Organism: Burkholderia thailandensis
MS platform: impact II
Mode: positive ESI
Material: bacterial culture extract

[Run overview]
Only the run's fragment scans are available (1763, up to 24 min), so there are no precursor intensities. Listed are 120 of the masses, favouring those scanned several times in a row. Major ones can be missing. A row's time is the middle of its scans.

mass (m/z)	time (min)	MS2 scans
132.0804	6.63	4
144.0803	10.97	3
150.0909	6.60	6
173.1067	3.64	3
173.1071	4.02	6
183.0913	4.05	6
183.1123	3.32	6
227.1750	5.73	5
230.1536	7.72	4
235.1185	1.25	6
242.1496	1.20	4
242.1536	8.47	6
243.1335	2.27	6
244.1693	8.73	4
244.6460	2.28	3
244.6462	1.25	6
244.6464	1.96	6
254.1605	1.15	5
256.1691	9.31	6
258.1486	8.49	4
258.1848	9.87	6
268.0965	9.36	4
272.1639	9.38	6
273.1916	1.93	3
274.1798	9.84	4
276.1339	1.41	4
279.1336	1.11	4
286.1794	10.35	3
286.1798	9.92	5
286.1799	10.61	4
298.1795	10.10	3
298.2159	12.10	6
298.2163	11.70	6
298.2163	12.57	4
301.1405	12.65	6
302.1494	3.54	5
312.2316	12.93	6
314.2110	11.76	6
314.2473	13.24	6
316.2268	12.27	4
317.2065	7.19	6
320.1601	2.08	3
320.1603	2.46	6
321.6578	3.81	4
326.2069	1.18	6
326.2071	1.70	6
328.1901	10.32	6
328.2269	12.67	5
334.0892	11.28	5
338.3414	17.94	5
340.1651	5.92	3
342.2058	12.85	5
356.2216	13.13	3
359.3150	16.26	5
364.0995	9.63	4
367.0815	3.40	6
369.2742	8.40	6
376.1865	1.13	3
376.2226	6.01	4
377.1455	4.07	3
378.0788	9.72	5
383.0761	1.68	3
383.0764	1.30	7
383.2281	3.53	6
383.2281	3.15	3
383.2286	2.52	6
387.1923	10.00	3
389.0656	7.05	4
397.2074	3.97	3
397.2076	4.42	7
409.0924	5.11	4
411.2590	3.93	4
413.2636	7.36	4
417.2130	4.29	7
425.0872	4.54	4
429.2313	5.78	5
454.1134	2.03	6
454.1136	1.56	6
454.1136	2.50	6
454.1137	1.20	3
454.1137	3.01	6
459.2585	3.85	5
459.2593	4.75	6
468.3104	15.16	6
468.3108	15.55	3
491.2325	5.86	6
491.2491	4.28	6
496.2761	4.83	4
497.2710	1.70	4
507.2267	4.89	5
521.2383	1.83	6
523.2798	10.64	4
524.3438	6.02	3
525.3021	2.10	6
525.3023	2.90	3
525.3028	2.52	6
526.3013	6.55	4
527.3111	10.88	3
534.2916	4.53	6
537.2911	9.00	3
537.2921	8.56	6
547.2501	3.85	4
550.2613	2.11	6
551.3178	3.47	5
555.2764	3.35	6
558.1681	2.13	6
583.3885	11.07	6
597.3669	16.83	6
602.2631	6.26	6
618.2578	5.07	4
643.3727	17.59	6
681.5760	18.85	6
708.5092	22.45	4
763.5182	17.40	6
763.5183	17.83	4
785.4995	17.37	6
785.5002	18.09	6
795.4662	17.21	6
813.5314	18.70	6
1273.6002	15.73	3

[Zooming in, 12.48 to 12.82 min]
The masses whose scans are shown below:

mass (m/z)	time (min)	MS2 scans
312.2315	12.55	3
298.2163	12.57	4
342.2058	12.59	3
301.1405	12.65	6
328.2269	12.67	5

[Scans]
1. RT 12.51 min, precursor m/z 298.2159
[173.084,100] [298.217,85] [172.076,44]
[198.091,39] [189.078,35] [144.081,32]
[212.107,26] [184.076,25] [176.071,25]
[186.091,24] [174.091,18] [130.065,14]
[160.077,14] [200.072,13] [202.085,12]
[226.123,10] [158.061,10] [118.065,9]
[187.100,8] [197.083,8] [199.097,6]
Ion C20H28NO+, likely [M+H]+ of C20H27NO; structure open. Class: Quinolines and derivatives.
Possible structures for C20H27NO [M+H]+ (probability):
  2-dec-2-enyl-3-methyl-1H-quinolin-4-one, CCCCCCCC=CCc1[nH]c2ccccc2c(=O)c1C (in silico) (8%)
  3-ethyl-2-non-2-enyl-1H-quinolin-4-one, CCCCCCC=CCc1[nH]c2ccccc2c(=O)c1CC (7%)
  1,3-dimethyl-2-[(E)-non-2-enyl]quinolin-4-one, CCCCCCC=CCc1c(C)c(=O)c2ccccc2n1C (4%)
  not listed (81%)

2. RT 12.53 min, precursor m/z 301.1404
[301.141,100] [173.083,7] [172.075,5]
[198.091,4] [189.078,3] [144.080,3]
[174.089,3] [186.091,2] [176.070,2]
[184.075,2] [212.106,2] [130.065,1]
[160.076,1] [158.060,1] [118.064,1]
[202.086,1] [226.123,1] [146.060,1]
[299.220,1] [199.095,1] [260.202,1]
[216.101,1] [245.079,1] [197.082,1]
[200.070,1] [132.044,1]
Reads as calcium adduct ion (CaC10H26N2O4Na+).

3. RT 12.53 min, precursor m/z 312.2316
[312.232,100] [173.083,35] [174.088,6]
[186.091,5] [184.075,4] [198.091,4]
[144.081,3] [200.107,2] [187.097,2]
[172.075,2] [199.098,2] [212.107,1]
Tentatively CCCCCCCCC=CCc1[nH]c2ccccc2c(=O)c1C or a related isomer (C21H29NO, [M+H]+).

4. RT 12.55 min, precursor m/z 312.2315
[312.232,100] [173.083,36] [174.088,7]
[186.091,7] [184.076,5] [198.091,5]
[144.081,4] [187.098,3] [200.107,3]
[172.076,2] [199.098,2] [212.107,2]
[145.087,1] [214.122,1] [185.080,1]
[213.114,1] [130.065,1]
Tentatively CCCCCCCCC=CCc1[nH]c2ccccc2c(=O)c1C or a related isomer (C21H29NO, [M+H]+). Class: Quinolines and derivatives.

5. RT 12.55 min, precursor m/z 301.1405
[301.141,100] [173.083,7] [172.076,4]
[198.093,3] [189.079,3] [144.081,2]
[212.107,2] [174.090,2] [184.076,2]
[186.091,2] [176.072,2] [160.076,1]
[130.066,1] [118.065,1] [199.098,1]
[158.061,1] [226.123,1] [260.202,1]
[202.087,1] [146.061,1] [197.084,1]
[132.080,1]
Reads as calcium adduct ion (CaC10H26N2O4Na+).

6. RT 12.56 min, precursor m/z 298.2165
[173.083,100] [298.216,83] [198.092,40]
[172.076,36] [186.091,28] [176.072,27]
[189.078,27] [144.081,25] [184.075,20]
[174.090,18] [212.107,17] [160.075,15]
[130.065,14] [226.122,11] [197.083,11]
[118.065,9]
Ion C20H28NO+, likely [M+H]+ of C20H27NO; structure open.
Possible structures for C20H27NO [M+H]+ (probability):
  3-ethyl-2-non-1-enyl-1H-quinolin-4-one, CCCCCCCC=Cc1[nH]c2ccccc2c(=O)c1CC (11%)
  1,3-dimethyl-2-[(E)-non-2-enyl]quinolin-4-one, CCCCCCC=CCc1c(C)c(=O)c2ccccc2n1C (7%)
  2-dec-2-enyl-3-methyl-1H-quinolin-4-one, CCCCCCCC=CCc1[nH]c2ccccc2c(=O)c1C (in silico) (6%)
  2-[(E)-dec-1-enyl]-1-methylquinolin-4-one, CCCCCCCCC=Cc1cc(=O)c2ccccc2n1C (4%)
  not listed (72%)

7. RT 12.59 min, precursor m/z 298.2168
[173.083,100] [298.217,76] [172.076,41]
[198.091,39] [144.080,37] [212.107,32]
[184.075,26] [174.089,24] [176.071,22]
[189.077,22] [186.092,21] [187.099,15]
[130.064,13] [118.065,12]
Ion C20H28NO+, likely [M+H]+ of C20H27NO; structure open. Class: Quinolines and derivatives.
Possible structures for C20H27NO [M+H]+ (probability):
  2-dec-2-enyl-3-methyl-1H-quinolin-4-one, CCCCCCCC=CCc1[nH]c2ccccc2c(=O)c1C (in silico) (8%)
  3-ethyl-2-non-2-enyl-1H-quinolin-4-one, CCCCCCC=CCc1[nH]c2ccccc2c(=O)c1CC (7%)
  1,3-dimethyl-2-[(E)-non-2-enyl]quinolin-4-one, CCCCCCC=CCc1c(C)c(=O)c2ccccc2n1C (4%)
  not listed (81%)

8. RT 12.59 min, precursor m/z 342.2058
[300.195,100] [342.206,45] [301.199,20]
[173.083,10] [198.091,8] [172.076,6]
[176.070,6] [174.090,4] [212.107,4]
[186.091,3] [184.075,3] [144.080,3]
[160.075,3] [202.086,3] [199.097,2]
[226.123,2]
Ion formula C21H28NO3+; adduct and structure open. Class: Quinolines and derivatives.

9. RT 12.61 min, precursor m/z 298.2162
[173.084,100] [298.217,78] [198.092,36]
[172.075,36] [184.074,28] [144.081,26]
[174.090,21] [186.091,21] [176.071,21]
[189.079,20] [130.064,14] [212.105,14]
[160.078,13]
Ion C20H28NO+, likely [M+H]+ of C20H27NO; structure open.
Possible structures for C20H27NO [M+H]+ (probability):
  3-ethyl-2-non-1-enyl-1H-quinolin-4-one, CCCCCCCC=Cc1[nH]c2ccccc2c(=O)c1CC (11%)
  1,3-dimethyl-2-[(E)-non-2-enyl]quinolin-4-one, CCCCCCC=CCc1c(C)c(=O)c2ccccc2n1C (7%)
  2-dec-2-enyl-3-methyl-1H-quinolin-4-one, CCCCCCCC=CCc1[nH]c2ccccc2c(=O)c1C (in silico) (6%)
  2-[(E)-dec-1-enyl]-1-methylquinolin-4-one, CCCCCCCCC=Cc1cc(=O)c2ccccc2n1C (4%)
  not listed (72%)

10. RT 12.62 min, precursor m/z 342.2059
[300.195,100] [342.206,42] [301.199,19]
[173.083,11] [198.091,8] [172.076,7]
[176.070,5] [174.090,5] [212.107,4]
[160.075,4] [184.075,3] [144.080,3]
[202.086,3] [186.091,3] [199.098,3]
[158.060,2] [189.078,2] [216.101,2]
Ion formula C21H28NO3+; adduct and structure open.

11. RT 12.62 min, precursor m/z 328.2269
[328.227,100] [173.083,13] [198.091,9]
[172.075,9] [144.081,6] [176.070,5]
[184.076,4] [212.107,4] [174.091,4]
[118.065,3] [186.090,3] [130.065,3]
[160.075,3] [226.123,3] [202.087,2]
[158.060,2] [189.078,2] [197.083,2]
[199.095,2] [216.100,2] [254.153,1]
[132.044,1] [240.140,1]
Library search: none. Ranked ion formulas (unconfirmed): C21H30NO2+ 0.86. Top candidate: [M+H]+ of C21H29NO2. Fragments with one fitting formula: 144.081 C10H10N+, 130.065 C9H8N+, 118.065 C8H8N+.

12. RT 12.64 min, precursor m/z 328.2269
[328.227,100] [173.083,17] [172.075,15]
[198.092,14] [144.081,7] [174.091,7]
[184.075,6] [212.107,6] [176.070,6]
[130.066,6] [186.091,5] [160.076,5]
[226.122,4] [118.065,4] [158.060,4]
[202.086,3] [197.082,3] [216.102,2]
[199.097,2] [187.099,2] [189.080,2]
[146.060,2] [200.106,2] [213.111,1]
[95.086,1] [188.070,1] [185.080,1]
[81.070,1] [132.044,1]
Formula C21H29NO2 ([M+H]+), rings plus double bonds: 8. No structure assigned.

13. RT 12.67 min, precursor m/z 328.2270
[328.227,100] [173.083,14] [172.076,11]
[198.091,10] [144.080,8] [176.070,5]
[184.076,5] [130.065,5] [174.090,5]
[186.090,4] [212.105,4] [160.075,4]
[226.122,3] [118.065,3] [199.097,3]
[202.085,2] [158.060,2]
C21H30NO2+ fits the precursor's mass; [M+H]+ of C21H29NO2. Structure not assigned.

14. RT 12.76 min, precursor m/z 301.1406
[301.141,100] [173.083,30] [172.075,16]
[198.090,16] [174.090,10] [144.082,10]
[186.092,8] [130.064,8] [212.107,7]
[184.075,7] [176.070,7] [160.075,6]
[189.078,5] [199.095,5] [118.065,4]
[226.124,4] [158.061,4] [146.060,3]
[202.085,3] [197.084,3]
Reads as calcium adduct ion (CaC10H26N2O4Na+).

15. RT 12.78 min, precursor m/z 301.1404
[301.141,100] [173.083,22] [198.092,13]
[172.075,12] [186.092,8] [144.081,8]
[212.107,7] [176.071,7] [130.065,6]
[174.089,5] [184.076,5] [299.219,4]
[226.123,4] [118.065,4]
Reads as calcium adduct ion (CaC10H26N2O4Na+).

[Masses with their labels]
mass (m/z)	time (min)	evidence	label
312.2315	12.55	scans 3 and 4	tentatively CCCCCCCCC=CCc1[nH]c2ccccc2c(=O)c1C or an isomer, C21H29NO [M+H]+
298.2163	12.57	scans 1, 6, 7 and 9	probably C20H27NO [M+H]+
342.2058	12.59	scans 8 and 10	C21H28NO3+
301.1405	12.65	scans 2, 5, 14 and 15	probably a calcium adduct ion
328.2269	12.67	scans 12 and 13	probably C21H29NO2 [M+H]+